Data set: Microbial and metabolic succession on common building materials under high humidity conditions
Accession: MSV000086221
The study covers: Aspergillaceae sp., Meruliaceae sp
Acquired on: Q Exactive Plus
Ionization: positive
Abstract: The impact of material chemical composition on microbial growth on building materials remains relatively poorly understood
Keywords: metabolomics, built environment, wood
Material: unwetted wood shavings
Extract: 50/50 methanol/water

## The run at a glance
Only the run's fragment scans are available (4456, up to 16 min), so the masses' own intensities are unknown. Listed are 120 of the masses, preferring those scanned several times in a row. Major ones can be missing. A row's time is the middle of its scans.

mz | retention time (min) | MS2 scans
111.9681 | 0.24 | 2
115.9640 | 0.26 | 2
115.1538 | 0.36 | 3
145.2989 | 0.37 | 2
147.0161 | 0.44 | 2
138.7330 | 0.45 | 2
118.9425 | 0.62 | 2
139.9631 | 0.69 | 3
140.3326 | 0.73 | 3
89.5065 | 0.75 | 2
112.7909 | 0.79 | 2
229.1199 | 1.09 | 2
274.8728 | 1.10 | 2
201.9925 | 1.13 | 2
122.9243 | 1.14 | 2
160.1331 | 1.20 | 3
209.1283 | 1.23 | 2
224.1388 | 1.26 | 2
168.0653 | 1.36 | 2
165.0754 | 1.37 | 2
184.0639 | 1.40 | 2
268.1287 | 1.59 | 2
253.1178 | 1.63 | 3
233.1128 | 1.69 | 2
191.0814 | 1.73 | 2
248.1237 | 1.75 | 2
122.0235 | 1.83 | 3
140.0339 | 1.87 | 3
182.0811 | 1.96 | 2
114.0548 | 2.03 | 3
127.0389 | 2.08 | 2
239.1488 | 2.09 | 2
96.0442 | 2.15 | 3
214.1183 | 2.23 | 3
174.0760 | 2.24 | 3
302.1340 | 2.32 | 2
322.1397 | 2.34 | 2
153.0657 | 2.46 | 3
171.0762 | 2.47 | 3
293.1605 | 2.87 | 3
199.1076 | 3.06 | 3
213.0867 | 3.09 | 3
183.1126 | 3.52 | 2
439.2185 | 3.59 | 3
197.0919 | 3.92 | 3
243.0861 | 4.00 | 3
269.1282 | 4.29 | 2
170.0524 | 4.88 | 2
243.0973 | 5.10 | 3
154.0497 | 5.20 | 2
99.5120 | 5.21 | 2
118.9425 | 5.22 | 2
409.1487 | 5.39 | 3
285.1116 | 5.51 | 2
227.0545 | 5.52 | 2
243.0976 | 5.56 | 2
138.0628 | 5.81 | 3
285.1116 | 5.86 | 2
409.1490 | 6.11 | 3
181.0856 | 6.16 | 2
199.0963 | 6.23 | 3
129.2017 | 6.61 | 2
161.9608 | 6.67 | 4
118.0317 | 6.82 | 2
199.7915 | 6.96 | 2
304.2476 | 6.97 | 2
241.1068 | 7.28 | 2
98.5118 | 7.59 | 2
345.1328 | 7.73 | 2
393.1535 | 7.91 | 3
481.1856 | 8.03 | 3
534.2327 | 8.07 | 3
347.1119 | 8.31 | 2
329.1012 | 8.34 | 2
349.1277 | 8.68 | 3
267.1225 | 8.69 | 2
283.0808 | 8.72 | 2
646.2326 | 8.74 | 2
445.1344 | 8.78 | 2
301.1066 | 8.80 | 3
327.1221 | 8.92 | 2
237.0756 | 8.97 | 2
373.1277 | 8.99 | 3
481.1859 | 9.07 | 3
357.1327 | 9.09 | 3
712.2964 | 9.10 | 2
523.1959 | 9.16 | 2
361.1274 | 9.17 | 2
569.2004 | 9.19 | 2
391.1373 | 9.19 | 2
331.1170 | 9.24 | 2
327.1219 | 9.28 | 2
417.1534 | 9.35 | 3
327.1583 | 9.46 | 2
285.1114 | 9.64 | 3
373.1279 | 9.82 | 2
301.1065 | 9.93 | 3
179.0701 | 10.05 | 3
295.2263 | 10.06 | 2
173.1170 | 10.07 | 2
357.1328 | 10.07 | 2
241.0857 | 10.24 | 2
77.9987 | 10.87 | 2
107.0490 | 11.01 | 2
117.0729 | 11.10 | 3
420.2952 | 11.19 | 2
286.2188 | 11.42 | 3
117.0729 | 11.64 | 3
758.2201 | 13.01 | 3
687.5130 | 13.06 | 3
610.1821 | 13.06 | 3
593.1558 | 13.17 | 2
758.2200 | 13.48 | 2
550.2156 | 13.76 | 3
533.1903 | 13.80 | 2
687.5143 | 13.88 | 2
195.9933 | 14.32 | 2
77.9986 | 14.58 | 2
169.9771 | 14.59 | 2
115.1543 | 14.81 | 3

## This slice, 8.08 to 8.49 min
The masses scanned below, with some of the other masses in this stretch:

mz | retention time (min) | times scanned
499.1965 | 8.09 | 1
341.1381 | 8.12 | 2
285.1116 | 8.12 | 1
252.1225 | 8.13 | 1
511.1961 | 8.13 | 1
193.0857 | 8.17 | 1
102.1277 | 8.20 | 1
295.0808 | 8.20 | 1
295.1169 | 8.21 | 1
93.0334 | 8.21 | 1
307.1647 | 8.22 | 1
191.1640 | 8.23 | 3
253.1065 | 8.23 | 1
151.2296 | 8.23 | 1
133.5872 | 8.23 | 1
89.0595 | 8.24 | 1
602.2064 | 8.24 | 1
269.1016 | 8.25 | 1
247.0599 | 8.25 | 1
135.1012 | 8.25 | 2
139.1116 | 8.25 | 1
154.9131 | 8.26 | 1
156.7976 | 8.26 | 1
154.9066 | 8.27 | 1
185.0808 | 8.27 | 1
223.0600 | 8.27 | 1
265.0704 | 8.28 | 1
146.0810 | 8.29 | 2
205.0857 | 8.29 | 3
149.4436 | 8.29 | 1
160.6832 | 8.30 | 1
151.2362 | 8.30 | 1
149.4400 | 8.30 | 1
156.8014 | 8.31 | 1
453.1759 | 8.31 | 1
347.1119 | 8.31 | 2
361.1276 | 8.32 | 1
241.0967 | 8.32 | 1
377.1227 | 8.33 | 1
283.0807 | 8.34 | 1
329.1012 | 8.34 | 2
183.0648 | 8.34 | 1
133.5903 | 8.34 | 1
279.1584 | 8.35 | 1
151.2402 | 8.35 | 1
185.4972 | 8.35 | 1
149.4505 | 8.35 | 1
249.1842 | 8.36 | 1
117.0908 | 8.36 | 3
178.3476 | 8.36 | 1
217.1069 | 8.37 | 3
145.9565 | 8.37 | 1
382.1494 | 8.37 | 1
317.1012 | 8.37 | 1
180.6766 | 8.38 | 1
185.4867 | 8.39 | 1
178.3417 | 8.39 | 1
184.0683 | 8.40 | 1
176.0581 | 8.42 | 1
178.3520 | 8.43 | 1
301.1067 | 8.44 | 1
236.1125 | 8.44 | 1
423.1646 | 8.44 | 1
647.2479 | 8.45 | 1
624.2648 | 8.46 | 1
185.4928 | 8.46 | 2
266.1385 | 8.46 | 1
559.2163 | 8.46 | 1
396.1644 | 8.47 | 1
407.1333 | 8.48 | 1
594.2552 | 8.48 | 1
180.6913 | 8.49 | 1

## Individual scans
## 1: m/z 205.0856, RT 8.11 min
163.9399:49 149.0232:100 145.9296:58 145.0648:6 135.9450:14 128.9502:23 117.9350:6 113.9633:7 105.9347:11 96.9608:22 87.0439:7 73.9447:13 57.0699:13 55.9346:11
[M+H-H2O]+ of C12H14O4; best candidate, uncertain: Monobutyl phthalate, CCCCOC(=O)c1ccccc1C(=O)O. Much of the strong signal is not assigned to this ion.

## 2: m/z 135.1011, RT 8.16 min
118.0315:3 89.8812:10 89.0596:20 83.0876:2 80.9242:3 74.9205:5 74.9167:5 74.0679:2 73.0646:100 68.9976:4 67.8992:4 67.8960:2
Likely 2-(2-Ethoxyethoxy)ethanol, CCOCCOCCO (C6H14O3, [M+H]+). Likely class: Organooxygen compounds. This scan alone may not settle the call.
Annotated peaks: 73.0646 C4H9O+ from *CCOCC; 89.0596 C4H9O2+
Possible structures for C6H14O3 [M+H]+ (probability): 2-(2-Ethoxyethoxy)ethanol, CCOCCOCCO (76%); other (24%)

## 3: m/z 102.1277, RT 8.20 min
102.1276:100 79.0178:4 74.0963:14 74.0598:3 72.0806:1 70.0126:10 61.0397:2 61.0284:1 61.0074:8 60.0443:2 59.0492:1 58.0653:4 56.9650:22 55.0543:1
Composition C6H16N+; not identified further.

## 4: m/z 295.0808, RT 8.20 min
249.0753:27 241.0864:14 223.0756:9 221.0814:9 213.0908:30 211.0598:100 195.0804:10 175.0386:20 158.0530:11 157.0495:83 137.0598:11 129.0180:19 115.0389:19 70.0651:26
The ion is best explained as C14H15O7+.
Annotated peaks: 115.0389 C5H7O3+; 129.0180 C5H5O4+; 137.0598 C8H9O2+; 157.0495 C7H9O4+; 175.0386 C10H7O3+; 211.0598 C10H11O5+; 221.0814 C12H13O4+; 249.0753 C13H13O5+

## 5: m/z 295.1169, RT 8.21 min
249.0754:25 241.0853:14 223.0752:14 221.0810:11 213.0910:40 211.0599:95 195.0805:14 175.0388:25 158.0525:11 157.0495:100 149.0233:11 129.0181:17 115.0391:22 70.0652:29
Precursor loses C2H6O to 249.0754, 3 H2O to 241.0853. Low-mass fragments fit 115.0391 C5H7O3+, 70.0652 C4H8N+. Formula: undetermined. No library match.

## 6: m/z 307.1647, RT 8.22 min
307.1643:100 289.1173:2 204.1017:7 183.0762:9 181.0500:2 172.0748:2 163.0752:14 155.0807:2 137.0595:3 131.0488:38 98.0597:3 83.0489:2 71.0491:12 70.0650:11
Ion C16H23N2O4+, likely [M+H]+ of C16H22N2O4; structure open.
Annotated peaks: 70.0650 C4H8N+; 71.0491 C4H7O+; 83.0489 C5H7O+; 98.0597 C5H8NO+; 131.0488 C9H7O+; 137.0595 C8H9O2+; 155.0807 C7H11N2O2+; 163.0752 C10H11O2+; 172.0748 C11H10NO+; 181.0500 C9H9O4+; 183.0762 C8H11N2O3+; 204.1017 C12H14NO2+; 307.1643 C16H23N2O4+ precursor

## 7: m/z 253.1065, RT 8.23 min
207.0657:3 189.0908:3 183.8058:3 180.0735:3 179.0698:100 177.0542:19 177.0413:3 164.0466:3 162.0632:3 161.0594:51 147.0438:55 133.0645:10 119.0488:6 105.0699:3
Composition C13H17O5+; not identified further.
Annotated peaks: 119.0488 C8H7O+; 133.0645 C9H9O+; 147.0438 C9H7O2+; 161.0594 C10H9O2+; 177.0542 C10H9O3+; 179.0698 C10H11O3+
Possible structures for C13H16O5 [M+H]+ (probability): COc1cc(C=CC=O)ccc1OC(CO)CO (28%); other (72%)

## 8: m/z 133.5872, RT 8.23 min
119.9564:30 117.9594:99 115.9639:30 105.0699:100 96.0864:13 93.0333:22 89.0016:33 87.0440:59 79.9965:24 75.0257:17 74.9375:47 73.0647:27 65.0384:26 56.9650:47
Formula: undetermined. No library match.

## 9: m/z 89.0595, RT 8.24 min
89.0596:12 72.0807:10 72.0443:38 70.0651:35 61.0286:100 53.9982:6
Precursor loses C2H4 to 61.0286. Low-mass fragments fit 61.0286 C2H5O2+. Formula: undetermined. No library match.

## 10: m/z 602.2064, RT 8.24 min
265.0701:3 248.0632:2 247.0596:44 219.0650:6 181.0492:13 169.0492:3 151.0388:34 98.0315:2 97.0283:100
Tentatively COc1cc(OC2OC(CO)C(O)C(O)C2OC2OCC(O)(COC(=O)c3ccc(O)c(OC)c3)C2O)ccc1O or a related isomer (C26H32O15, [M+NH4]+). Likely class: Tannins.
Annotated peaks: 97.0283 C5H5O2+; 151.0388 C8H7O3+; 181.0492 C9H9O4+; 219.0650 C12H11O4+; 247.0596 C13H11O5+
Possible structures for C26H32O15 [M+NH4]+ (probability): COc1cc(OC2OC(CO)C(O)C(O)C2OC2OCC(O)(COC(=O)c3ccc(O)c(OC)c3)C2O)ccc1O (21%); COc1cc(C(=O)OCC2(O)COC(OC3C(Oc4ccc(O)cc4OC)OC(CO)C(O)C3O)C2O)ccc1O (14%); COc1cc(OC2OC(COC3OCC(O)(COC(=O)c4ccc(O)c(OC)c4)C3O)C(O)C(O)C2O)ccc1O (4%); other (61%)

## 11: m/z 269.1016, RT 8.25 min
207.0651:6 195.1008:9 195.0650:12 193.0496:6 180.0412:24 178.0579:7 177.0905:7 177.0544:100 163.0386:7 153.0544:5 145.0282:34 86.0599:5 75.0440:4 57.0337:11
Ion C13H17O6+, likely [M+H]+ of C13H16O6; structure open.
Annotated peaks: 57.0337 C3H5O+; 75.0440 C3H7O2+; 145.0282 C9H5O2+; 153.0544 C8H9O3+; 163.0386 C9H7O3+; 177.0544 C10H9O3+; 177.0905 C11H13O2+; 180.0412 C9H8O4+•; 193.0496 C10H9O4+; 195.0650 C10H11O4+; 195.1008 C11H15O3+; 207.0651 C11H11O4+
Possible structures for C13H16O6 [M+H]+ (probability): COc1cc(C=CC(=O)O)ccc1OCC(O)CO (14%); other (86%)

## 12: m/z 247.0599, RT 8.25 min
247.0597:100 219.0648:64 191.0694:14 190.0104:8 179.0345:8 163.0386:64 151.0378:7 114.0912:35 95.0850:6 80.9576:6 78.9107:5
Composition C13H11O5+; not identified further.
Annotated peaks: 151.0378 C8H7O3+; 163.0386 C9H7O3+; 179.0345 C9H7O4+; 191.0694 C11H11O3+; 219.0648 C12H11O4+; 247.0597 C13H11O5+ precursor

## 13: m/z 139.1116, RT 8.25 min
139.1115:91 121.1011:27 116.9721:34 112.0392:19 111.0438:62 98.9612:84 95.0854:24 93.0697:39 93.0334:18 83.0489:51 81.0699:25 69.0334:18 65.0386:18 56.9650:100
Composition C9H15O+; not identified further.

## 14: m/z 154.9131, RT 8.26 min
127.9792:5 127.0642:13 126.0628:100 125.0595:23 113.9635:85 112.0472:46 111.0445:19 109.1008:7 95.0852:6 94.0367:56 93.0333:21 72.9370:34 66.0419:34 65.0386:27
Formula: undetermined. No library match.

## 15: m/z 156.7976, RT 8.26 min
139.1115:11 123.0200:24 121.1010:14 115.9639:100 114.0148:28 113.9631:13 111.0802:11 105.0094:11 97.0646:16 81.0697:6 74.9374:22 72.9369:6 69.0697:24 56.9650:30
Formula: undetermined. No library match.

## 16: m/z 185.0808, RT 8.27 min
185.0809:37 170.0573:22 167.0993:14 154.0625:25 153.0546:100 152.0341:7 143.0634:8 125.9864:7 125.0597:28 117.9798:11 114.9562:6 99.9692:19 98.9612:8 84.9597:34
Ion C9H13O4+, likely [M+H]+ of C9H12O4; structure open.
Annotated peaks: 125.0597 C7H9O2+; 153.0546 C8H9O3+; 154.0625 C8H10O3+•; 170.0573 C8H10O4+•; 185.0809 C9H13O4+ precursor

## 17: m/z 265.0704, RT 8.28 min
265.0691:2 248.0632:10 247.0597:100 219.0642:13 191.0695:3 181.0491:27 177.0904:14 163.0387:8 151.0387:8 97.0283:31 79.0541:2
Composition C13H13O6+; not identified further.
Annotated peaks: 97.0283 C5H5O2+; 151.0387 C8H7O3+; 163.0387 C9H7O3+; 177.0904 C11H13O2+; 181.0491 C9H9O4+; 219.0642 C12H11O4+; 247.0597 C13H11O5+; 265.0691 C13H13O6+ precursor

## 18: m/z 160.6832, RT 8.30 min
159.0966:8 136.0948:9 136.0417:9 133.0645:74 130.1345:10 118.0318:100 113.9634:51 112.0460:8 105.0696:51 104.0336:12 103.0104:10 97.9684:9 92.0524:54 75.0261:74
Formula: undetermined. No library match.

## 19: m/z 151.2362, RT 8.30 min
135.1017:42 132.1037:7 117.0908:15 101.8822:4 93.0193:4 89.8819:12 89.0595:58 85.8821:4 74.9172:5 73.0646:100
Formula: undetermined. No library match.

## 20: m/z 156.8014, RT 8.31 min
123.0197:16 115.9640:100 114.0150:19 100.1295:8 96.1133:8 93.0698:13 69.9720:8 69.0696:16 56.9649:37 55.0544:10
Formula: undetermined. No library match.

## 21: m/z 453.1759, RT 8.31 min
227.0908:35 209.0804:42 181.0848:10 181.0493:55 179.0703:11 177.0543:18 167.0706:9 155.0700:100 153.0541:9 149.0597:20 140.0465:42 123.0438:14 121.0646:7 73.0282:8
Composition C22H29O10+; not identified further. Likely class: Organooxygen compounds.
Annotated peaks: 73.0282 C3H5O2+; 121.0646 C8H9O+; 123.0438 C7H7O2+; 140.0465 C7H8O3+•; 149.0597 C9H9O2+; 153.0541 C8H9O3+; 155.0700 C8H11O3+; 167.0706 C9H11O3+; 177.0543 C10H9O3+; 179.0703 C10H11O3+; 181.0493 C9H9O4+; 181.0848 C10H13O3+; 209.0804 C11H13O4+; 227.0908 C11H15O5+

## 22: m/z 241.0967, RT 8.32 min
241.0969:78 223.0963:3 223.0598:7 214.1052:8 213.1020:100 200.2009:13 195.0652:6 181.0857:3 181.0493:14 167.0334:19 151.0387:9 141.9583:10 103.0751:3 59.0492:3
Ion formula probably C14H13N2O2+.
Annotated peaks: 213.1020 C13H13N2O+; 241.0969 C14H13N2O2+ precursor

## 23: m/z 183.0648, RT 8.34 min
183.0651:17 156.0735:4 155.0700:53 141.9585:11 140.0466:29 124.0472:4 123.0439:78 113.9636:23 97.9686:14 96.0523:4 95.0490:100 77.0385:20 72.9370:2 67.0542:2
Putatively Syringaldehyde (C9H10O4, [M+H]+): COc1cc(C=O)cc(OC)c1O Isomers are not excluded. (Benzenoids > Phenols).
Annotated peaks: 67.0542 C5H7+; 77.0385 C6H5+ phenyl; 95.0490 C6H7O+; 123.0439 C7H7O2+; 140.0466 C7H8O3+•; 155.0700 C8H11O3+; 183.0651 C9H11O4+ precursor

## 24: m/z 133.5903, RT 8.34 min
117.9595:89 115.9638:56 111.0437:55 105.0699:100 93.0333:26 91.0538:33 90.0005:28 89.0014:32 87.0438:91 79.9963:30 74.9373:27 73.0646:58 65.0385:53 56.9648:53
Formula: undetermined. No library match.

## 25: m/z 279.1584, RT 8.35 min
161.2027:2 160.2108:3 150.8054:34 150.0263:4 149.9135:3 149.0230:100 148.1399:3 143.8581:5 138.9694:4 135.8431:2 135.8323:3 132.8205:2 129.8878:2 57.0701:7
Ion C16H23O4+, likely [M+H]+ of C16H22O4; structure open.
Annotated peaks: 57.0701 C4H9+; 149.0230 C8H5O3+

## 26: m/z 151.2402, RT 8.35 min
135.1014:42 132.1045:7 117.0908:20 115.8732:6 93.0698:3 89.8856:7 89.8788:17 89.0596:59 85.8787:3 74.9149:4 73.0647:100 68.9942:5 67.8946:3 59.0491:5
Formula: undetermined. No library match.

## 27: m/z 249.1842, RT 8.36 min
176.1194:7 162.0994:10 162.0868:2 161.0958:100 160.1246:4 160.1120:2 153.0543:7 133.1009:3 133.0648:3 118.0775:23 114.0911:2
Ion C16H25O2+, likely [M+H]+ of C16H24O2; structure open.
Annotated peaks: 118.0775 C9H10+•; 161.0958 C11H13O+

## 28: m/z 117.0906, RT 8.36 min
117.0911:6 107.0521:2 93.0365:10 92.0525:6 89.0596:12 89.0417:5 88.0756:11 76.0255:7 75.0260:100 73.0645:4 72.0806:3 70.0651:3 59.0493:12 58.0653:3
Composition C6H13O2+; not identified further. May be an in-source fragment. Much of the strong signal is not assigned to this ion.

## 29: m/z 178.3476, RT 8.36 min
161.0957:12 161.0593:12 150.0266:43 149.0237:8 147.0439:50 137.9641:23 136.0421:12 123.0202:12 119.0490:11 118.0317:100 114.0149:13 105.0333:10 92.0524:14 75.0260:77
Formula: undetermined. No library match.

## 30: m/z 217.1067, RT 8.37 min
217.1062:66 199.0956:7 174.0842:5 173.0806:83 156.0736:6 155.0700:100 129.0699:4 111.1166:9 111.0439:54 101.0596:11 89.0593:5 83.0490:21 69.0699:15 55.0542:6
[M+H]+ of C10H16O5; best candidate, uncertain: Lactone G (AA-DEG), O=C1CCCCC(=O)OCCOCCO1.
Annotated peaks: 55.0542 C4H7+; 69.0699 C5H9+; 83.0490 C5H7O+; 89.0593 C4H9O2+; 101.0596 C5H9O2+; 111.0439 C6H7O2+; 111.1166 C8H15+; 155.0700 C8H11O3+; 173.0806 C8H13O4+; 199.0956 C10H15O4+; 217.1062 C10H17O5+ precursor
Possible structures for C10H16O5 [M+H]+ (probability): Lactone G (AA-DEG), O=C1CCCCC(=O)OCCOCCO1 (62%); other (38%)

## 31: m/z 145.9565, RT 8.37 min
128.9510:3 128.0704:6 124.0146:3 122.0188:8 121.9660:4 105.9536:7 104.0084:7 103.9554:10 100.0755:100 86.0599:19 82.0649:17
Formula: undetermined. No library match.

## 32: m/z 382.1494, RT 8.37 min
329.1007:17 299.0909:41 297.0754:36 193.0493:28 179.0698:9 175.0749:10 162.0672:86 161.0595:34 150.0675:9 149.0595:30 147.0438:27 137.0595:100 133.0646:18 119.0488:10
[M+NH4]+ of C18H20O8; best candidate, uncertain: guaiacylglycerol-beta-vanillic acid ether, COc1cc(C(O)C(CO)Oc2ccc(C(=O)O)cc2OC)ccc1O.
Annotated peaks: 119.0488 C8H7O+; 133.0646 C9H9O+; 137.0595 C8H9O2+; 147.0438 C9H7O2+; 149.0595 C9H9O2+; 161.0595 C10H9O2+; 162.0672 C10H10O2+•; 175.0749 C11H11O2+; 179.0698 C10H11O3+; 193.0493 C10H9O4+; 297.0754 C17H13O5+; 299.0909 C17H15O5+; 329.1007 C18H17O6+
Possible structures for C18H20O8 [M+NH4]+ (probability): guaiacylglycerol-beta-vanillic acid ether, COc1cc(C(O)C(CO)Oc2ccc(C(=O)O)cc2OC)ccc1O (52%); COc1cc(C(=O)O)ccc1Oc1ccc(C(O)C(O)CO)cc1OC (7%); other (41%)

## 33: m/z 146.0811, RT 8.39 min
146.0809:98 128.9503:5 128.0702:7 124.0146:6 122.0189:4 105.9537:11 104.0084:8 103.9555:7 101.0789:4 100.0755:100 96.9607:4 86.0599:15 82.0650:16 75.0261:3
Ion C6H12NO3+, likely [M+H]+ of C6H11NO3; structure open. Likely class: Carboxylic acids and derivatives.
Annotated peaks: 82.0650 C5H8N+; 86.0599 C4H8NO+; 100.0755 C5H10NO+; 128.0702 C6H10NO2+; 146.0809 C6H12NO3+ precursor
Possible structures for C6H11NO3 [M+H]+ (probability): CN1CC(O)CC1C(=O)O (7%); O=C(O)C1CCC(O)CN1 (6%); other (87%)

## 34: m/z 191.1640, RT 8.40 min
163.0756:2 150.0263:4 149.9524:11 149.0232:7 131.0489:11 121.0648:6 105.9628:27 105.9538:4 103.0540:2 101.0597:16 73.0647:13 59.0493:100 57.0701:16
Ion C10H23O3+, likely [M+H]+ of C10H22O3; structure open. Likely class: Organooxygen compounds.
Annotated peaks: 57.0701 C4H9+; 59.0493 C3H7O+; 73.0647 C4H9O+; 101.0597 C5H9O2+
Possible structures for C10H22O3 [M+H]+ (probability): 1-(1-butoxypropan-2-yloxy)propan-2-ol, CCCCOCC(C)OCC(C)O (20%); 2-(2-butoxypropoxy)propan-1-ol, CCCCOC(C)COC(C)CO (4%); other (76%)

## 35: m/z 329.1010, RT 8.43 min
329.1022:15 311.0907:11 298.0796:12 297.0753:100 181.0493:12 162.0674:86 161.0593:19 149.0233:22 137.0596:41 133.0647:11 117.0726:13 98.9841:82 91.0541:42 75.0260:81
Elutes with scan 32, and together they fit one molecule, C18H20O8, as [M+NH4]+ there and [M+H-2H2O]+ here. The ion is then C18H17O6+.
Annotated peaks: 91.0541 C7H7+; 133.0647 C9H9O+; 137.0596 C8H9O2+; 149.0233 C8H5O3+; 161.0593 C10H9O2+; 162.0674 C10H10O2+•; 181.0493 C9H9O4+; 297.0753 C17H13O5+; 311.0907 C18H15O5+; 329.1022 C18H17O6+ precursor

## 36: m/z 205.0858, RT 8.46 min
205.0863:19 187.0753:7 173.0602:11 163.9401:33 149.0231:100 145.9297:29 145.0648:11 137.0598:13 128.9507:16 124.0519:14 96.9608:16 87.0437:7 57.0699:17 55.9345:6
[M+H-H2O]+ of C12H14O4; best candidate, uncertain: Monobutyl phthalate, CCCCOC(=O)c1ccccc1C(=O)O. Likely class: Benzene and substituted derivatives.
Annotated peaks: 57.0699 C4H9+; 87.0437 C4H7O2+; 124.0519 C7H8O2+•; 137.0598 C8H9O2+; 145.0648 C10H9O+; 149.0231 C8H5O3+; 173.0602 C11H9O2+; 187.0753 C12H11O2+; 205.0863 C12H13O3+ precursor
Possible structures for C12H14O4 [M+H-H2O]+ (probability): Monobutyl phthalate, CCCCOC(=O)c1ccccc1C(=O)O (58%); other (42%)

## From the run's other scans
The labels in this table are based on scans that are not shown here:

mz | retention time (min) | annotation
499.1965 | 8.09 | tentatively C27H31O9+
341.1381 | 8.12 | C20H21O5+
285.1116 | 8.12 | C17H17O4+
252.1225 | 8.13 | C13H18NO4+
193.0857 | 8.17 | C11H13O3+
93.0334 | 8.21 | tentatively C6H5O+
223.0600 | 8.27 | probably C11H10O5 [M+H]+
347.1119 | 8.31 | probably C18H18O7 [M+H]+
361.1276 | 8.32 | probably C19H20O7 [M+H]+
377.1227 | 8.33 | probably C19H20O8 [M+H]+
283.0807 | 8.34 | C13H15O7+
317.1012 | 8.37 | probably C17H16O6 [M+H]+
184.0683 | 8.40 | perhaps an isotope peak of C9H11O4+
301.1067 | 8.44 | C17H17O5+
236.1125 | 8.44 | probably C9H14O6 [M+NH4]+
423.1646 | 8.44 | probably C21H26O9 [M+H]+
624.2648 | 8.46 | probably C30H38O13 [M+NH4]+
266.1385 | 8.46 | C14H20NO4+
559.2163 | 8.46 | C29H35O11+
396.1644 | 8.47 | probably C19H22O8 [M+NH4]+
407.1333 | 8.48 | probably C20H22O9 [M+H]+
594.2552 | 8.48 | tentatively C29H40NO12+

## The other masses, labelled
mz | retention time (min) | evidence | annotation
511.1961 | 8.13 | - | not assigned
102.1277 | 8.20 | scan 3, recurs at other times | probably C6H16N+ (perhaps background, or a peak's tail)
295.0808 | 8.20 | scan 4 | C14H15O7+
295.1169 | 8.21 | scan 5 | not assigned
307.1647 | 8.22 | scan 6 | probably C16H22N2O4 [M+H]+
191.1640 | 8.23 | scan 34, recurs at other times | probably C10H22O3 [M+H]+ (perhaps background, or a peak's tail)
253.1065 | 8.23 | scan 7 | C13H17O5+
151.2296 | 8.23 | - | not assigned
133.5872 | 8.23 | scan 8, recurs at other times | not assigned (perhaps background, or a peak's tail)
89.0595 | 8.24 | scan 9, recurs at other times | not assigned (perhaps background, or a peak's tail)
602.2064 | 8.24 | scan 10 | tentatively COc1cc(OC2OC(CO)C(O)C(O)C2OC2OCC(O)(COC(=O)c3ccc(O)c(OC)c3)C2O)ccc1O or an isomer, C26H32O15 [M+NH4]+
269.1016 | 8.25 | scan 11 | probably C13H16O6 [M+H]+
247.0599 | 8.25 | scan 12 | C13H11O5+
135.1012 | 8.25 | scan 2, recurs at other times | likely 2-(2-Ethoxyethoxy)ethanol, C6H14O3 [M+H]+, usually a lab contaminant (perhaps background, or a peak's tail)
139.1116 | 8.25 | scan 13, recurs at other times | probably C9H15O+ (perhaps background, or a peak's tail)
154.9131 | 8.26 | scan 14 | not assigned
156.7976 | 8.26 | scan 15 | not assigned
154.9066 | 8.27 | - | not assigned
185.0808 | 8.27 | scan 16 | probably C9H12O4 [M+H]+
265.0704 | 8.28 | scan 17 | C13H13O6+
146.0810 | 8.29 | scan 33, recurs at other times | probably C6H11NO3 [M+H]+ (perhaps background, or a peak's tail)
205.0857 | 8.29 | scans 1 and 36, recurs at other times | tentatively Monobutyl phthalate, C12H14O4 [M+H-H2O]+ (the spectrum may be mixed), usually a lab contaminant (perhaps background, or a peak's tail)
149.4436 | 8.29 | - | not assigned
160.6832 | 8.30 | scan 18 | not assigned
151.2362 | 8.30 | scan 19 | not assigned
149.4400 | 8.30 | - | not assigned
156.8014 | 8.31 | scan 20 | not assigned
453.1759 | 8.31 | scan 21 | C22H29O10+
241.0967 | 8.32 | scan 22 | tentatively C14H13N2O2+
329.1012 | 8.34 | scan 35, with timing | probably [M+H-2H2O]+ of the molecule that gives 382.1494 (tentatively guaiacylglycerol-beta-vanillic acid ether)
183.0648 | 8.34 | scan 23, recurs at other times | putatively Syringaldehyde, C9H10O4 [M+H]+ (perhaps background, or a peak's tail)
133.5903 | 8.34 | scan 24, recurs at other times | not assigned (perhaps background, or a peak's tail)
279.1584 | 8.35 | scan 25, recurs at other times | probably C16H22O4 [M+H]+ (perhaps background, or a peak's tail)
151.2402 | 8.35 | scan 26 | not assigned
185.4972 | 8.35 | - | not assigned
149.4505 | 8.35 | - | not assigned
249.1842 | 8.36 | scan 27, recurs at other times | probably C16H24O2 [M+H]+ (perhaps background, or a peak's tail)
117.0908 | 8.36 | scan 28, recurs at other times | probably C6H13O2+ (the spectrum may be mixed) (perhaps background, or a peak's tail)
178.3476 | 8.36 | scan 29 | not assigned
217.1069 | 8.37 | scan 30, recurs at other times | tentatively Lactone G (AA-DEG), C10H16O5 [M+H]+, usually a lab contaminant (perhaps background, or a peak's tail)
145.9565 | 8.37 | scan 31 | not assigned
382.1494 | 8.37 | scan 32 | tentatively guaiacylglycerol-beta-vanillic acid ether, C18H20O8 [M+NH4]+
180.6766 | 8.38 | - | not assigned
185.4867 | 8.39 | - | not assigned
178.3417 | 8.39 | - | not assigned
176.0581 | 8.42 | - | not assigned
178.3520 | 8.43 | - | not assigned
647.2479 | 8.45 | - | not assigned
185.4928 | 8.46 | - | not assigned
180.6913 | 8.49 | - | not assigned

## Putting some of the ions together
- At 8.37 min, 2 masses probably come from one molecule, tentatively guaiacylglycerol-beta-vanillic acid ether (C18H20O8): 382.1494 [M+NH4]+ and 329.1012 [M+H-2H2O]+.